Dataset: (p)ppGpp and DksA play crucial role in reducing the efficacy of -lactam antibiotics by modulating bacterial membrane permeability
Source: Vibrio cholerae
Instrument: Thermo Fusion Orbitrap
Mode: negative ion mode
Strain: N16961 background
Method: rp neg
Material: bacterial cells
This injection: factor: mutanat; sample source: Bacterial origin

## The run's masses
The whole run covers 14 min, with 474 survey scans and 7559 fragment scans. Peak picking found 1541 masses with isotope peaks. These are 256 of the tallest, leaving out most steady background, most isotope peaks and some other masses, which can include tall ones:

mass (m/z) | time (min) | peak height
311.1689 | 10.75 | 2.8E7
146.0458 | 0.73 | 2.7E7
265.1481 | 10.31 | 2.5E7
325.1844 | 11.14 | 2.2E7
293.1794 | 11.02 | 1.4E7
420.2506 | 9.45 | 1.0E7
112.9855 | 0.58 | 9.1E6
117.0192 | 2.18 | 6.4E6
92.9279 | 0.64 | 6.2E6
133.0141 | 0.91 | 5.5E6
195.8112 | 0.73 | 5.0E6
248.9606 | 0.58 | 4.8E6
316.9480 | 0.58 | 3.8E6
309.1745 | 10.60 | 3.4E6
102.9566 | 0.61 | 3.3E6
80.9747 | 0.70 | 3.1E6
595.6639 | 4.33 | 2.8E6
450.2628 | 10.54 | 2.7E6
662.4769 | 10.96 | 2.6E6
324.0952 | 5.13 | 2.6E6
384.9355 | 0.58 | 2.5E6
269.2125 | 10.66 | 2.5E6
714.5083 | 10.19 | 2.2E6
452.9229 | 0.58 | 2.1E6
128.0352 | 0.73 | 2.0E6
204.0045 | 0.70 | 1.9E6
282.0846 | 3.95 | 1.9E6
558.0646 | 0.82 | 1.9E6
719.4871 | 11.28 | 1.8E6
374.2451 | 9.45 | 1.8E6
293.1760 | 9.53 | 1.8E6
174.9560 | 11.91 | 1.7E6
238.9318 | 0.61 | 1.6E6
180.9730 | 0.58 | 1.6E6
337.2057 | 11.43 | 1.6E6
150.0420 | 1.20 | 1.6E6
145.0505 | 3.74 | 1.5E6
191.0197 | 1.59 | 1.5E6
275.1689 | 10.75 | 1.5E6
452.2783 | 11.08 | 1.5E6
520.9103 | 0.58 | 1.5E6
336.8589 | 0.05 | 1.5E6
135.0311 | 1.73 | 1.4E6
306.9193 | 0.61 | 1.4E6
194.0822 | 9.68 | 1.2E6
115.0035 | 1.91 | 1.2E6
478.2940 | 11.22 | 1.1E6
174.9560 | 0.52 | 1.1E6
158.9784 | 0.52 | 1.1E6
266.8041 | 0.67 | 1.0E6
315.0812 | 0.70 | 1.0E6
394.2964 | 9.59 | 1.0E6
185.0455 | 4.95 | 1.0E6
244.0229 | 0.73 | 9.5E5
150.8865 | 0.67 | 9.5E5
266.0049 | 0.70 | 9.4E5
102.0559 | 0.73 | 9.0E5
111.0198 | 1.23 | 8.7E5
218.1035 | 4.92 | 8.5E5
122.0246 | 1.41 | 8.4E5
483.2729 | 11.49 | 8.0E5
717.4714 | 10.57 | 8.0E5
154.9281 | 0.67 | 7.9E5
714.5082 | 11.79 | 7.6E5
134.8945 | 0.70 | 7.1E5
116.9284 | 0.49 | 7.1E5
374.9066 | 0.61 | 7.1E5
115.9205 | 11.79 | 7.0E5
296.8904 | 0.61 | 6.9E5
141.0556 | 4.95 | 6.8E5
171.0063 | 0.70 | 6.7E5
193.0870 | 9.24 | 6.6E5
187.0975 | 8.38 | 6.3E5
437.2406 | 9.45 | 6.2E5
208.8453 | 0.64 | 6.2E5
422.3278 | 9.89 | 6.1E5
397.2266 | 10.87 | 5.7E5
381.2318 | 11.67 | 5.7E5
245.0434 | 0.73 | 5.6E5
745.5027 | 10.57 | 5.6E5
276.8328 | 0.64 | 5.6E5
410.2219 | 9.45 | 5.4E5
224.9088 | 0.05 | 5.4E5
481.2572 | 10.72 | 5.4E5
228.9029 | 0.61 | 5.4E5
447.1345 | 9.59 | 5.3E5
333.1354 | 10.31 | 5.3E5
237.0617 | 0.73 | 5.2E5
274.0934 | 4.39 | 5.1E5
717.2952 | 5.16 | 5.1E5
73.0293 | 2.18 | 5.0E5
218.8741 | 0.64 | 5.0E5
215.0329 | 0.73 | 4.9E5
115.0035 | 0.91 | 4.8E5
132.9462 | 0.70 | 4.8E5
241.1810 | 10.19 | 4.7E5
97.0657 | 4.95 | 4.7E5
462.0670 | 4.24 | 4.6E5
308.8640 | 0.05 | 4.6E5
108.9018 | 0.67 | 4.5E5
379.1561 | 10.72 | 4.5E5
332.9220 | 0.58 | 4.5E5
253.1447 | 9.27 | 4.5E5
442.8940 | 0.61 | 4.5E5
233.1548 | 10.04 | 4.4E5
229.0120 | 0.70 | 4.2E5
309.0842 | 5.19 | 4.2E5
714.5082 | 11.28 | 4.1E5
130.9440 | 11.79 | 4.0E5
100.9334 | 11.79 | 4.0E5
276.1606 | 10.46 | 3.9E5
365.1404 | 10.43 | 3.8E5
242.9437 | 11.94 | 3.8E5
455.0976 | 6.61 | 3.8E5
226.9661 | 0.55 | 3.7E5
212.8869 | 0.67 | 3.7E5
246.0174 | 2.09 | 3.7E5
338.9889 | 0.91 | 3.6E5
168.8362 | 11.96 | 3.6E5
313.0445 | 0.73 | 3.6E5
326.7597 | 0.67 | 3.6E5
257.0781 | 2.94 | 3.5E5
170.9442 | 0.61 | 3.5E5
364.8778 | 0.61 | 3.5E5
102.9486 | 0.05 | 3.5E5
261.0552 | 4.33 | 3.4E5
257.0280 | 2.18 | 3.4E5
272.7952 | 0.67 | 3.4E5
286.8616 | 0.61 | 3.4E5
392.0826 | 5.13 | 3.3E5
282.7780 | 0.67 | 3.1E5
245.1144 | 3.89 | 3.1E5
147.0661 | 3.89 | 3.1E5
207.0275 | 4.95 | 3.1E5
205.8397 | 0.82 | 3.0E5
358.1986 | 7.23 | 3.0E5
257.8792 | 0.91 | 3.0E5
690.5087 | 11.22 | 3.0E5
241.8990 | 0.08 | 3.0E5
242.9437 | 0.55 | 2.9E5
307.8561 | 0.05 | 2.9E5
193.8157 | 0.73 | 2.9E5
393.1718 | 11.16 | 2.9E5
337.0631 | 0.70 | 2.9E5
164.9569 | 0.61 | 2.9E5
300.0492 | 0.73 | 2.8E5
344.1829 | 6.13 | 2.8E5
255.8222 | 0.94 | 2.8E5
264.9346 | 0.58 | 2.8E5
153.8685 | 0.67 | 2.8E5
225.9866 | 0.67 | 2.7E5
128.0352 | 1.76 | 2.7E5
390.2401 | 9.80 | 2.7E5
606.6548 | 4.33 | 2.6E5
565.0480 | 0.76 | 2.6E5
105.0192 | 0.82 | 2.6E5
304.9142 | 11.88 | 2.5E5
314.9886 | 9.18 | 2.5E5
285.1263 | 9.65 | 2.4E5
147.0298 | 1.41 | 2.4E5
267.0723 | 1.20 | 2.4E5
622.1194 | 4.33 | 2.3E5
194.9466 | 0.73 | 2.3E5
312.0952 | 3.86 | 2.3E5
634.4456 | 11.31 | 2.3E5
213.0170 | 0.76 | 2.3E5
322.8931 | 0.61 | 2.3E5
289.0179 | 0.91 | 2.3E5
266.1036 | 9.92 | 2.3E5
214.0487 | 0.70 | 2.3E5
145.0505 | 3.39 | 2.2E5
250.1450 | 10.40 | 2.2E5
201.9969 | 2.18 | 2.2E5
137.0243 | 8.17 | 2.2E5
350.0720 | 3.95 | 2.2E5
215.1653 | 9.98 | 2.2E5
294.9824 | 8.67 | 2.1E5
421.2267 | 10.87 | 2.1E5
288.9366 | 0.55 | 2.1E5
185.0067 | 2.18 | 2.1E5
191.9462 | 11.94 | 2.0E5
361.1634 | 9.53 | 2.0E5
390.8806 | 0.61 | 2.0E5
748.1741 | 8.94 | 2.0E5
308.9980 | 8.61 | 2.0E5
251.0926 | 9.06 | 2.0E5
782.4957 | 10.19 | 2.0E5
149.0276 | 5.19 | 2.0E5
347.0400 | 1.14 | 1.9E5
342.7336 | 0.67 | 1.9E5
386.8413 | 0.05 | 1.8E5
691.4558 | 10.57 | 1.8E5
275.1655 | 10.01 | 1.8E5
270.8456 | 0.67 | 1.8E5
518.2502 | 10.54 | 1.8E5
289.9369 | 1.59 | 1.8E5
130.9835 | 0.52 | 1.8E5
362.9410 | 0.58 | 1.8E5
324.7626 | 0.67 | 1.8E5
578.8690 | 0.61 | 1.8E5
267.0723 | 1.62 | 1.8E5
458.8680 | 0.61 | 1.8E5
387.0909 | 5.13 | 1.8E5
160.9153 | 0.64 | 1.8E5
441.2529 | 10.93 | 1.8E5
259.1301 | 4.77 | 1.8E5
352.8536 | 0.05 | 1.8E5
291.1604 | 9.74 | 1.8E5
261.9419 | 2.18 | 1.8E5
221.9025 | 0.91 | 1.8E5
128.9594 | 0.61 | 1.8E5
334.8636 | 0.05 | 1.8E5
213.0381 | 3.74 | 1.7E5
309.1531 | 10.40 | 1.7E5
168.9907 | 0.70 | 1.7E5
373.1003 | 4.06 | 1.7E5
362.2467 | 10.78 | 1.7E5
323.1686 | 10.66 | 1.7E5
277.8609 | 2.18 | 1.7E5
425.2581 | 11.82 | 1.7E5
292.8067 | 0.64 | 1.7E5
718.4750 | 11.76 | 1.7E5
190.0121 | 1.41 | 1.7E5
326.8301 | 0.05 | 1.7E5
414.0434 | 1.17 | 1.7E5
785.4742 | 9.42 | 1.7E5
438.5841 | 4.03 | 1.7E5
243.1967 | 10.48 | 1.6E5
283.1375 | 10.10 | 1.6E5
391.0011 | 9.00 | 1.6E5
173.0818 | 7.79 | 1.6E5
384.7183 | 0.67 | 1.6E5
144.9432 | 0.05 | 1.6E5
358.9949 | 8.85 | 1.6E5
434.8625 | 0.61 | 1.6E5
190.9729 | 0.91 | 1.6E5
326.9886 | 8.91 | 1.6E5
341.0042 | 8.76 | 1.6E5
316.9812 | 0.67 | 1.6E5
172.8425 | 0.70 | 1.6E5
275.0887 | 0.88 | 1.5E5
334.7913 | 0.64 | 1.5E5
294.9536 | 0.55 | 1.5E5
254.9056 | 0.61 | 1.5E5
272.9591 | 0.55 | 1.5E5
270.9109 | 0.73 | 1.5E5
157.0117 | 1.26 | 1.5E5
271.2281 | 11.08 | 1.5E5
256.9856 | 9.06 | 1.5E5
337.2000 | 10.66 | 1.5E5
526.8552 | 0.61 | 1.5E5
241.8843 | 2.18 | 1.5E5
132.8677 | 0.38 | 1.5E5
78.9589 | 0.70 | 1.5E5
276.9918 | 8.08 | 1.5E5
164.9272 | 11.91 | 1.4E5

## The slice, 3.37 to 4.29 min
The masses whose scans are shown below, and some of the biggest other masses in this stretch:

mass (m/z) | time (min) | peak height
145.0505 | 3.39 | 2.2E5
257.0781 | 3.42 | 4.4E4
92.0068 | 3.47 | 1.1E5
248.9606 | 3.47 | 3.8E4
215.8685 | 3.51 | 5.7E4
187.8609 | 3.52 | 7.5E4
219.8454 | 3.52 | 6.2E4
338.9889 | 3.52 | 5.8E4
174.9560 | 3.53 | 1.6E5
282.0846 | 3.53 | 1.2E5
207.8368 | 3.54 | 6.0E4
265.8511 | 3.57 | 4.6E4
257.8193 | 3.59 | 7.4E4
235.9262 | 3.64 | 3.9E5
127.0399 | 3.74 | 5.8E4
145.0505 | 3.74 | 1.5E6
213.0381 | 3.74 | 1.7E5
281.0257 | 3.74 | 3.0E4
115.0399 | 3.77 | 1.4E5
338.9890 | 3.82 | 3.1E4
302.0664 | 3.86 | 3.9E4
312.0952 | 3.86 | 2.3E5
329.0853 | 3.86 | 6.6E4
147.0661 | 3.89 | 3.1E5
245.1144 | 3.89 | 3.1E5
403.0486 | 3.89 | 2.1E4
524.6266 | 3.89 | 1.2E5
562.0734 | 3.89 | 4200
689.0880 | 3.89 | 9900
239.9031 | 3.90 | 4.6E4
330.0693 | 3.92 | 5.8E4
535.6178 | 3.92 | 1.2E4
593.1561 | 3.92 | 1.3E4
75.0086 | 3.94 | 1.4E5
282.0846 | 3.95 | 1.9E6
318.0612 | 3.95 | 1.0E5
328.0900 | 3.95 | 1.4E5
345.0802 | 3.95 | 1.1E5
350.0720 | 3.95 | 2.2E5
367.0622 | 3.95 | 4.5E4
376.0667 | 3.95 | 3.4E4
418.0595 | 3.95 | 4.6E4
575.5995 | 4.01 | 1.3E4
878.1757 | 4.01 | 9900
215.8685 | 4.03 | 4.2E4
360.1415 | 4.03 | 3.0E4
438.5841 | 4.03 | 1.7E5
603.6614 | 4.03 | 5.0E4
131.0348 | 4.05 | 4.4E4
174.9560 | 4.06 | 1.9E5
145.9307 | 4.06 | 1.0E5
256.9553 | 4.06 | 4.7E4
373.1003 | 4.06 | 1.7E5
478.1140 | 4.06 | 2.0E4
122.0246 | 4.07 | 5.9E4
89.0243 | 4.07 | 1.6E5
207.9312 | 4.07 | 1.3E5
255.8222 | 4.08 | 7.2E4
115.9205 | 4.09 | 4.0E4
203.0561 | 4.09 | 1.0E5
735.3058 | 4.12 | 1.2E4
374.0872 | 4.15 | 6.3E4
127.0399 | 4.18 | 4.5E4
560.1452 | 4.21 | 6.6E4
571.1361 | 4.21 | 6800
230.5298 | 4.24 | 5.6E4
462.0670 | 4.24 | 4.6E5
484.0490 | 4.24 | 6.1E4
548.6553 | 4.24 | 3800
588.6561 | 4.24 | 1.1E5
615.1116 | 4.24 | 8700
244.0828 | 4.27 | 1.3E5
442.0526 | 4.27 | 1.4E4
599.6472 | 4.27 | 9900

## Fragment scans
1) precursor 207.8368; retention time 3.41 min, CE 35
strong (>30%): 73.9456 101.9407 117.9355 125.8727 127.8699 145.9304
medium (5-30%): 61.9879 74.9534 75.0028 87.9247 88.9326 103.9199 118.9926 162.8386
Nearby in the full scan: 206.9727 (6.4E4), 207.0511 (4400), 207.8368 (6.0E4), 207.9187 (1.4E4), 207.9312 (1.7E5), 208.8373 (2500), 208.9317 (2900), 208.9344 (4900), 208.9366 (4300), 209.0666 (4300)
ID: Reads as inorganic or metal-containing ion. (p = 0.80) The spectrum may be mixed.

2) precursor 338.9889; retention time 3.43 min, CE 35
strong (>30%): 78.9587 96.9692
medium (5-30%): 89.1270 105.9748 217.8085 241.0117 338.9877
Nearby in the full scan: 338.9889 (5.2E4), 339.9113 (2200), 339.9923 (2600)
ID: Ion C6H13O12P2-, likely [M-H]- of C6H14O12P2; structure open. (p = 0.97). Likely class: Organooxygen compounds.
Annotated peaks:
- 78.9587 = O3P-
- 96.9692 = H2O4P-
- 241.0117 = C6H10O8P- (loss of H3PO4)
- 338.9877 = precursor

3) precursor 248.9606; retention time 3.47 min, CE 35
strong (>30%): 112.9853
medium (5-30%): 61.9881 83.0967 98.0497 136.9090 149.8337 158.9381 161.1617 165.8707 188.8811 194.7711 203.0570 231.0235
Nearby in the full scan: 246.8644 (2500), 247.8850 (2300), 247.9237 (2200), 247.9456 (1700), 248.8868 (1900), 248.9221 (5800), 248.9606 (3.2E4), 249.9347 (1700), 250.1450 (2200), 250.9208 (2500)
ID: Reads as inorganic or metal-containing ion. This scan alone may not settle the call. (p = 0.78)

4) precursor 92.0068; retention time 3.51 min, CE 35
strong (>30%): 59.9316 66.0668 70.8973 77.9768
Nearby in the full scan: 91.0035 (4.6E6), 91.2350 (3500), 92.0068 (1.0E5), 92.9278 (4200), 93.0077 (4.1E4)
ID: Reads as inorganic or metal-containing ion. (p = 0.65)

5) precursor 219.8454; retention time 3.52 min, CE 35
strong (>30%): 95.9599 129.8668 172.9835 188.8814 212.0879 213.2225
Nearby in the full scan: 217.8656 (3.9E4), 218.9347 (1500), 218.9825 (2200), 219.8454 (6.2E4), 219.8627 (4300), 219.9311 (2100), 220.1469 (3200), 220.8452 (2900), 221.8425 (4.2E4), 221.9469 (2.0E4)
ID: Reads as inorganic or metal-containing ion. (p = 0.65)

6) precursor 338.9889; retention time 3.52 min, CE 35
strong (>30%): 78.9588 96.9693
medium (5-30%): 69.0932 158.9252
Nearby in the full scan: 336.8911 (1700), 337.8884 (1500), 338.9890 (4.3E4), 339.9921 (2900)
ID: Ion C6H13O12P2-, likely [M-H]- of C6H14O12P2; structure open. (p = 0.98). Likely class: Organooxygen compounds.
Annotated peaks:
- 78.9588 = O3P-
- 96.9693 = H2O4P-

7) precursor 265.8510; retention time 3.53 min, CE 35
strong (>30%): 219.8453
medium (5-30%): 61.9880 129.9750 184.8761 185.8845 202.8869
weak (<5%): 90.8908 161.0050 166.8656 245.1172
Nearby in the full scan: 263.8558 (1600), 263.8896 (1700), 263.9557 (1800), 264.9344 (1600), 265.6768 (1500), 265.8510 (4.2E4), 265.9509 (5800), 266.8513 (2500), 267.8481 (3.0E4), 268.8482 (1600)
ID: Reads as inorganic or metal-containing ion. (p = 0.80)

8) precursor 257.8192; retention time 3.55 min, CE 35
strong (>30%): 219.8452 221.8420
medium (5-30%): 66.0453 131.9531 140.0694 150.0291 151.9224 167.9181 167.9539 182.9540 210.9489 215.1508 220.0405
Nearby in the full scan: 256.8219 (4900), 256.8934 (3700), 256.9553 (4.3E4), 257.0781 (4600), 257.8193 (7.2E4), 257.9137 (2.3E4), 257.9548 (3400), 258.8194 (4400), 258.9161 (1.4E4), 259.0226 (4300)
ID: Reads as inorganic or metal-containing ion. (p = 0.80)

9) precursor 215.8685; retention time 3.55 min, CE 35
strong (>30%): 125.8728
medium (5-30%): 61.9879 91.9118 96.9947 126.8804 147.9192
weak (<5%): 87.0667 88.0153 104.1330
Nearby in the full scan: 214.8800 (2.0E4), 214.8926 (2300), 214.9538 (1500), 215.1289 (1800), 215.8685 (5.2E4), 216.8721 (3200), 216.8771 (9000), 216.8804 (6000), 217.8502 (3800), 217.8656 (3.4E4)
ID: Reads as inorganic or metal-containing ion. (p = 0.80)

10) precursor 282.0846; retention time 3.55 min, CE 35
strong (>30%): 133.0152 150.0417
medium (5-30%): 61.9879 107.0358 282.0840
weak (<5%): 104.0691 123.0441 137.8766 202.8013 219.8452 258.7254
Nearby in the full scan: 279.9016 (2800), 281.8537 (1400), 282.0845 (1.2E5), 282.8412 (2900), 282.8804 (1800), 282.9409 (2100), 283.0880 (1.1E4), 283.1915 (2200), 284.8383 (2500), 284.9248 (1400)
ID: [M-H]- of C10H13N5O5; a weak lead is Guanosine, Nc1nc2c(ncn2C2OC(CO)C(O)C2O)c(=O)[nH]1 or something close to it. (p = 0.55).
Chance of each structure for C10H13N5O5 [M-H]-:
- Guanosine, Nc1nc2c(ncn2C2OC(CO)C(O)C2O)c(=O)[nH]1 (41%)
- other (59%)
Annotated peaks:
- 150.0417 = C5H4N5O-
- 282.0840 = precursor

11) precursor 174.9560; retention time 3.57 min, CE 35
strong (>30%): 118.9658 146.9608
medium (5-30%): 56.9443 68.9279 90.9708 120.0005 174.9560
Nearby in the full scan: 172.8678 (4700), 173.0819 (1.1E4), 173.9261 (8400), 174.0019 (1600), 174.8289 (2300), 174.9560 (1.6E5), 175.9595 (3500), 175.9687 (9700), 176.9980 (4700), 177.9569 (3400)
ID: Likely calcium adduct ion: CaC3H3O6-. (p = 0.89)

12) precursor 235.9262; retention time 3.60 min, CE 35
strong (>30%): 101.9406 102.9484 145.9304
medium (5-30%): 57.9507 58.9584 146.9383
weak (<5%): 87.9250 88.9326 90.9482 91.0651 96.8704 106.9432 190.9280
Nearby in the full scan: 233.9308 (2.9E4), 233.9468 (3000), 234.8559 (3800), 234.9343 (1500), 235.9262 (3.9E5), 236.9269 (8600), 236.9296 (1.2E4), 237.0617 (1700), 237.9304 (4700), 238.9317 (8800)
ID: Reads as inorganic or metal-containing ion. (p = 0.80)

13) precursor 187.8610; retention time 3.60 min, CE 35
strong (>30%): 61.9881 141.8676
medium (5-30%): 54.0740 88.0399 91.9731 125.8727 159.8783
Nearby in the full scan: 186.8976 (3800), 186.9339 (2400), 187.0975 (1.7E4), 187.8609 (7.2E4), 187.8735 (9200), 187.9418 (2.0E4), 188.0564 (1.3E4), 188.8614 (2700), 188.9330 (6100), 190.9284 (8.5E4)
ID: Reads as inorganic or metal-containing ion. (p = 0.80)

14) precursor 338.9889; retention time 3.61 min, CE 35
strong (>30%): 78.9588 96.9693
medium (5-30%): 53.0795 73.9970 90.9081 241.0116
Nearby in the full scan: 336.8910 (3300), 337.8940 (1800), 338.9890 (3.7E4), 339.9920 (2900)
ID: Ion C6H13O12P2-, likely [M-H]- of C6H14O12P2; structure open. (p = 0.97). Likely class: Organooxygen compounds.
Annotated peaks:
- 78.9588 = O3P-
- 96.9693 = H2O4P-
- 241.0116 = C6H10O8P- (loss of H3PO4)

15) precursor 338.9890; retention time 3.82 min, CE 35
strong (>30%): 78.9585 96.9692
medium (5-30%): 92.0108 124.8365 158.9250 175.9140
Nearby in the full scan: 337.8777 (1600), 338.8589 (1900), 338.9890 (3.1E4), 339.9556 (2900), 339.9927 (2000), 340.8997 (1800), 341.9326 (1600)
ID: Ion C6H13O12P2-, likely [M-H]- of C6H14O12P2; structure open. (p = 0.96).
Annotated peaks:
- 78.9585 = O3P-
- 96.9692 = H2O4P-

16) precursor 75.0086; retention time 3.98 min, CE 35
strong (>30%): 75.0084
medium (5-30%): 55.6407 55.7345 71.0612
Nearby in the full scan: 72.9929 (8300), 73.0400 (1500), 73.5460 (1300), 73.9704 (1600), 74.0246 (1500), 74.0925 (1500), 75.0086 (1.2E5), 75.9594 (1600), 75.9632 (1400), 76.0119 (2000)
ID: The ion is C2H3O3-. This scan alone may not settle the call.

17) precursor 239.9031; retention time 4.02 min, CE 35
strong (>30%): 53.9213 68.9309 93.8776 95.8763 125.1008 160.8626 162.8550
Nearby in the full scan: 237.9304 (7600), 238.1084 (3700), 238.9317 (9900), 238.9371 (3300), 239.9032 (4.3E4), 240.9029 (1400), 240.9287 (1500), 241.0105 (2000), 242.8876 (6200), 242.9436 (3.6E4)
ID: Reads as inorganic or metal-containing ion. (p = 0.65)

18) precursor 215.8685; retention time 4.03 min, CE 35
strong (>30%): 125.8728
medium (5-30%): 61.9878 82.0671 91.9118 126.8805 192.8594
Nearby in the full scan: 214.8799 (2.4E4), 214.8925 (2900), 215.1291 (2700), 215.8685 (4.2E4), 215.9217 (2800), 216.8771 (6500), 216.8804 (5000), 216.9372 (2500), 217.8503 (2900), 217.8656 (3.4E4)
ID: Reads as inorganic or metal-containing ion. (p = 0.80)

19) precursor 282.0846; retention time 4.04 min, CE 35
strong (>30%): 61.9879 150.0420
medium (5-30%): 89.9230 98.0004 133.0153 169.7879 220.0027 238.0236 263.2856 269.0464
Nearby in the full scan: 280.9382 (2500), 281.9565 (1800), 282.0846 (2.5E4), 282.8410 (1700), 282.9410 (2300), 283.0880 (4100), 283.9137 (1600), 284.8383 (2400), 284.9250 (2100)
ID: The ion is C10H12N5O5-. (p = 0.99).
Annotated peaks:
- 150.0420 = C5H4N5O-

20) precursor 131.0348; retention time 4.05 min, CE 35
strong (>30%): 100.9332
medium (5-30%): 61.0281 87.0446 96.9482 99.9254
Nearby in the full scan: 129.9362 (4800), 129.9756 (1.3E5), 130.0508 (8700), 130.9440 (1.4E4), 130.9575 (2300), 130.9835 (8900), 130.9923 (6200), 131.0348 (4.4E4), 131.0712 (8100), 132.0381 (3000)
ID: Ion C5H7O4-, likely [M-H]- of C5H8O4; structure open. Some main peaks are unassigned, so the spectrum may be mixed.

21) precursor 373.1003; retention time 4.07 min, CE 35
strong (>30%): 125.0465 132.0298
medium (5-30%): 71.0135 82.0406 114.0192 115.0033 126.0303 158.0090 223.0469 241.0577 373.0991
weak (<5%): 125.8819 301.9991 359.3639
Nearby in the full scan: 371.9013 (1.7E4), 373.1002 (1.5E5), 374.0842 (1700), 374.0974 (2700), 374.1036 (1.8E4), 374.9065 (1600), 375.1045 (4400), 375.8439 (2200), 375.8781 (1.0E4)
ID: [M-H]- of C13H18N4O9; best candidate, uncertain: Nc1c(C(=O)NC(CC(=O)O)C(=O)O)ncn1C1OC(CO)C(O)C1O. (p = 0.56). Likely class: Purine nucleosides.
Chance of each structure for C13H18N4O9 [M-H]-:
- Nc1c(C(=O)NC(CC(=O)O)C(=O)O)ncn1C1OC(CO)C(O)C1O (56%)
- other (44%)
Annotated peaks:
- 71.0135 = C3H3O2-
- 82.0406 = C3H4N3-
- 114.0192 = C4H4NO3-
- 115.0033 = C4H3O4-
- 125.0465 = C4H5N4O-
- 126.0303 = C4H4N3O2-
- 132.0298 = C4H6NO4-
- 158.0090 = C5H4NO5-
- 223.0469 = C8H7N4O4-
- 241.0577 = C8H9N4O5-
- 373.0991 = precursor

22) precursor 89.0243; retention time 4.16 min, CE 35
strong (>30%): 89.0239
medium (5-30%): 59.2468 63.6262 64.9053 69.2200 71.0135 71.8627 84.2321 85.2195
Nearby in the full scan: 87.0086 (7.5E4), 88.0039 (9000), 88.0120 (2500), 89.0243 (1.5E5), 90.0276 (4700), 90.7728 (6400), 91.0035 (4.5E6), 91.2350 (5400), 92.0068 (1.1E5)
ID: The ion is C3H5O3-. This scan alone may not settle the call. Some main peaks are unassigned, so the spectrum may be mixed.

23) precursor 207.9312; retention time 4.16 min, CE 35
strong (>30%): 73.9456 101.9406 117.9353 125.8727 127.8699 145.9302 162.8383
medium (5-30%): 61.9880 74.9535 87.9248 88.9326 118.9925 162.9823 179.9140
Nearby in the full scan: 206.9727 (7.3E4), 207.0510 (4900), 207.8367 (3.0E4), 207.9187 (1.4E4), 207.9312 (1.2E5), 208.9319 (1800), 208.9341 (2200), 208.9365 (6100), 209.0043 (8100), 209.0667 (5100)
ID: Reads as inorganic or metal-containing ion. (p = 0.80)

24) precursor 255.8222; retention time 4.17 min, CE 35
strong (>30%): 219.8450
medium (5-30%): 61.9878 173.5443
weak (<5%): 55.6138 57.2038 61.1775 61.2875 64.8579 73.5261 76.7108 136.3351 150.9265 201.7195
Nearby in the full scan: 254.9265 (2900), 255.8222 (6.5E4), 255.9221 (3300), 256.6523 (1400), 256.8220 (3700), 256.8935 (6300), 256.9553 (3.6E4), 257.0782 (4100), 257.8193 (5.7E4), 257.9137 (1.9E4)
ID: Reads as inorganic or metal-containing ion. This scan alone may not settle the call. (p = 0.78)

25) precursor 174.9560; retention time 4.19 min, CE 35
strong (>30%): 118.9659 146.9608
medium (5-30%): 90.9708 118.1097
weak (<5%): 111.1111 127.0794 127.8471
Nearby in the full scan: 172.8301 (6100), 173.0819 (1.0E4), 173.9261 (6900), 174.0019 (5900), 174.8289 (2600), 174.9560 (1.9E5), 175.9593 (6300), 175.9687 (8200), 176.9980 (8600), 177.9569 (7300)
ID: Likely calcium adduct ion: CaC3H3O6-. (p = 0.89)

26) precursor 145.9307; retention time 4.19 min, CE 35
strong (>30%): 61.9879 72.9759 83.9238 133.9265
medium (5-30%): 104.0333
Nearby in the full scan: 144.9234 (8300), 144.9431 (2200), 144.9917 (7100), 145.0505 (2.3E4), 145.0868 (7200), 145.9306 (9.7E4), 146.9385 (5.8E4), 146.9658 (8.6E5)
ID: Reads as inorganic or metal-containing ion. (p = 0.65)

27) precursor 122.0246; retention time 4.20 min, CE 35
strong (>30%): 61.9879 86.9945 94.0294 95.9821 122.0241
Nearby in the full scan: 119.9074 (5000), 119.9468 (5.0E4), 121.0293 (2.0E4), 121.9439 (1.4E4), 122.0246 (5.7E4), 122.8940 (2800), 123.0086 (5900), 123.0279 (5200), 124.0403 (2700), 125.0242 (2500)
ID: Ion formula probably C6H4NO2-. This scan alone may not settle the call. Some main peaks are unassigned, so the spectrum may be mixed.

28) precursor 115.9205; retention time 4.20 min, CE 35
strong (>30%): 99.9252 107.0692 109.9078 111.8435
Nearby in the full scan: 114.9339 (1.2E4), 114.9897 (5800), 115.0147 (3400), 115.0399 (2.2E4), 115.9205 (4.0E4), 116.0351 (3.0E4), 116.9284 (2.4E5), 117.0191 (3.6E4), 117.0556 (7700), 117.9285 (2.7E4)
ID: Reads as inorganic or metal-containing ion. (p = 0.65)

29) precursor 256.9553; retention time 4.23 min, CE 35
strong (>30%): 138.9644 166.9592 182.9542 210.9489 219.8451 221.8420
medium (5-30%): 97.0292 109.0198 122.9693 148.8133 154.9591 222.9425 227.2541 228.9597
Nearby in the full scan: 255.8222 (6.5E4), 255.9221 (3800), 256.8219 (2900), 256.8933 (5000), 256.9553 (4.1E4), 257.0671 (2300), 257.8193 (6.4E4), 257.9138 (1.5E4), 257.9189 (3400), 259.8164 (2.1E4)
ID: Reads as inorganic or metal-containing ion. (p = 0.80)

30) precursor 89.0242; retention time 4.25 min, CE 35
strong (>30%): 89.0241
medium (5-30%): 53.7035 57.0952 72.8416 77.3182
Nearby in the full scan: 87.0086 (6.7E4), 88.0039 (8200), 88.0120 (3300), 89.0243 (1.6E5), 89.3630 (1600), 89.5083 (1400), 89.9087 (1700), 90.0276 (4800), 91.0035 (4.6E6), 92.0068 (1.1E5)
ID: The ion is C3H5O3-. This scan alone may not settle the call.

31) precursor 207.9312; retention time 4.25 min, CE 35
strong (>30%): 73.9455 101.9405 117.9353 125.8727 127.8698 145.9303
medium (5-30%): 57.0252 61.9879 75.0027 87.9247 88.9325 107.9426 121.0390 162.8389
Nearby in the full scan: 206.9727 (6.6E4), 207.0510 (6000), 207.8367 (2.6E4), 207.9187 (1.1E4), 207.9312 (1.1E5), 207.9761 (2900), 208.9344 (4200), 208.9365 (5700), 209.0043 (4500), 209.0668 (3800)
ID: Reads as inorganic or metal-containing ion. (p = 0.80)

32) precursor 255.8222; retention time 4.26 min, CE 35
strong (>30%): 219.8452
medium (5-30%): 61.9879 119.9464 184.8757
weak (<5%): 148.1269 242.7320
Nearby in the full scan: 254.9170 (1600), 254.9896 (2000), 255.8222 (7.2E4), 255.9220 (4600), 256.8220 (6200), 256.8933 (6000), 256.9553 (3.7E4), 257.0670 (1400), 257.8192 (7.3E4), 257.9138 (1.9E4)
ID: Reads as inorganic or metal-containing ion. (p = 0.80)

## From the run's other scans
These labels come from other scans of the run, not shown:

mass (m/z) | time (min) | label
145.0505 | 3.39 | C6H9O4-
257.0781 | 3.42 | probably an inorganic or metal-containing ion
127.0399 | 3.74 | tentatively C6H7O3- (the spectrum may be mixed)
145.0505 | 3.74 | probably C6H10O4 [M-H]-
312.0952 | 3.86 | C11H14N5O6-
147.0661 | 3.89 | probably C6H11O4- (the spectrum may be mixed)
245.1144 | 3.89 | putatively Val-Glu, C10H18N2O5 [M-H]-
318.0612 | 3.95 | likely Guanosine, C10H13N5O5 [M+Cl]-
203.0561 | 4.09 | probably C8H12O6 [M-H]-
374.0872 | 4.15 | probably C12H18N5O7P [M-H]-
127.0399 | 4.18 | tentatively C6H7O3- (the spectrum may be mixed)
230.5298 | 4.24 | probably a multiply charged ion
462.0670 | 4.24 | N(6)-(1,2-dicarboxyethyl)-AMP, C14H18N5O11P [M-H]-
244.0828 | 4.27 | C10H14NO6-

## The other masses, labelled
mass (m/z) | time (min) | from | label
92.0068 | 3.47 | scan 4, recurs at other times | probably an inorganic or metal-containing ion (perhaps background, or a peak's tail)
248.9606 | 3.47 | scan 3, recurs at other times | probably an inorganic or metal-containing ion (perhaps background, or a peak's tail)
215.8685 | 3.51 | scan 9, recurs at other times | probably an inorganic or metal-containing ion (perhaps background, or a peak's tail)
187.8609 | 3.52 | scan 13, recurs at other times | probably an inorganic or metal-containing ion (perhaps background, or a peak's tail)
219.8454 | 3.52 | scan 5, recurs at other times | probably an inorganic or metal-containing ion (perhaps background, or a peak's tail)
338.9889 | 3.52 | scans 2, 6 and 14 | probably C6H14O12P2 [M-H]-
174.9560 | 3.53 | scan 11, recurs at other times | probably a calcium adduct ion (perhaps background, or a peak's tail)
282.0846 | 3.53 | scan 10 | tentatively Guanosine or an isomer, C10H13N5O5 [M-H]-
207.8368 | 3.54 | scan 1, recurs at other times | probably an inorganic or metal-containing ion (perhaps background, or a peak's tail)
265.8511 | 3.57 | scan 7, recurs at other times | probably an inorganic or metal-containing ion (perhaps background, or a peak's tail)
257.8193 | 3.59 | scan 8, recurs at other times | probably an inorganic or metal-containing ion (perhaps background, or a peak's tail)
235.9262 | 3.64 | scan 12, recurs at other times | probably an inorganic or metal-containing ion (perhaps background, or a peak's tail)
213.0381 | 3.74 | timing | probably [M-H+HCOONa]- of the molecule that gives 145.0505 (C6H10O4)
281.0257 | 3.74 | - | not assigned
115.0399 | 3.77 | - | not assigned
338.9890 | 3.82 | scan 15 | probably C6H14O12P2 [M-H]-
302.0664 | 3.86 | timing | probably [M+Cl]- of the molecule that gives 312.0952 (C10H13N5O4)
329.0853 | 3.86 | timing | probably [M+NO3]- of the molecule that gives 312.0952 (C10H13N5O4)
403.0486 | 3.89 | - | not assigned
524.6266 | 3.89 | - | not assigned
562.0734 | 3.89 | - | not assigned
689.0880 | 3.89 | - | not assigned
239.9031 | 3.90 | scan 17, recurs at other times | probably an inorganic or metal-containing ion (perhaps background, or a peak's tail)
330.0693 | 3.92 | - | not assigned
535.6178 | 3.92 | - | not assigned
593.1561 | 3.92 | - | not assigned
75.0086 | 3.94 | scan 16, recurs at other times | probably C2H3O3- (perhaps background, or a peak's tail)
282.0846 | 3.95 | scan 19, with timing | probably [M-H]- of the molecule that gives 318.0612 (likely Guanosine)
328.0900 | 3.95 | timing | probably [M+HCOO]- of the molecule that gives 318.0612 (likely Guanosine)
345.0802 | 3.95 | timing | probably [M+NO3]- of the molecule that gives 318.0612 (likely Guanosine)
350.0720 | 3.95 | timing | probably [M-H+HCOONa]- of the molecule that gives 318.0612 (likely Guanosine)
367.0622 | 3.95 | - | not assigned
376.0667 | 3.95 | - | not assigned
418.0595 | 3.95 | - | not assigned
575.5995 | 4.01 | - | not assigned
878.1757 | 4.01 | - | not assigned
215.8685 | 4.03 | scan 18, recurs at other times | probably an inorganic or metal-containing ion (perhaps background, or a peak's tail)
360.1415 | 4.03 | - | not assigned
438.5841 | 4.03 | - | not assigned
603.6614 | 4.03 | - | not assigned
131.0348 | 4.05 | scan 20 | probably C5H8O4 [M-H]- (the spectrum may be mixed)
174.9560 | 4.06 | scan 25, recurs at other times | probably a calcium adduct ion (perhaps background, or a peak's tail)
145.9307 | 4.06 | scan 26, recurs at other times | probably an inorganic or metal-containing ion (perhaps background, or a peak's tail)
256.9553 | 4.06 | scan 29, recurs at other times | probably an inorganic or metal-containing ion (perhaps background, or a peak's tail)
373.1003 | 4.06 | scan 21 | tentatively Nc1c(C(=O)NC(CC(=O)O)C(=O)O)ncn1C1OC(CO)C(O)C1O, C13H18N4O9 [M-H]-
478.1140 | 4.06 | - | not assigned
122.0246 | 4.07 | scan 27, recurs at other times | tentatively C6H4NO2- (the spectrum may be mixed) (perhaps background, or a peak's tail)
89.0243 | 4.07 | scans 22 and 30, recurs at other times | probably C3H5O3- (the spectrum may be mixed) (perhaps background, or a peak's tail)
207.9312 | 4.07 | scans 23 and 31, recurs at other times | probably an inorganic or metal-containing ion (perhaps background, or a peak's tail)
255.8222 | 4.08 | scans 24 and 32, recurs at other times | probably an inorganic or metal-containing ion (perhaps background, or a peak's tail)
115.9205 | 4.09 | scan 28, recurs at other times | probably an inorganic or metal-containing ion (perhaps background, or a peak's tail)
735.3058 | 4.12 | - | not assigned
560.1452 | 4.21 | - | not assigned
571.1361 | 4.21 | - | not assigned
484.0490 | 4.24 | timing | probably [M+Na-2H]- of the molecule that gives 462.0670 (N(6)-(1,2-dicarboxyethyl)-AMP)
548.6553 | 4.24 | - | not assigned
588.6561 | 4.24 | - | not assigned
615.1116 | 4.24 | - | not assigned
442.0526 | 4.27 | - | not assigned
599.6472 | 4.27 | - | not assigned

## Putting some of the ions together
- At 3.74 min, 2 masses probably come from one molecule, C6H10O4: 145.0505 [M-H]- and 213.0381 [M-H+HCOONa]-.
- At 3.86 min, 3 masses probably come from one molecule, C10H13N5O4: 312.0952 [M+HCOO]-, 302.0664 [M+Cl]- and 329.0853 [M+NO3]-.
- At 3.95 min, 5 masses probably come from one molecule, likely Guanosine (C10H13N5O5): 318.0612 [M+Cl]-, 282.0846 [M-H]-, 328.0900 [M+HCOO]-, 345.0802 [M+NO3]- and 350.0720 [M-H+HCOONa]-.
- At 4.24 min, 2 masses probably come from one molecule, N(6)-(1,2-dicarboxyethyl)-AMP (C14H18N5O11P): 462.0670 [M-H]- and 484.0490 [M+Na-2H]-.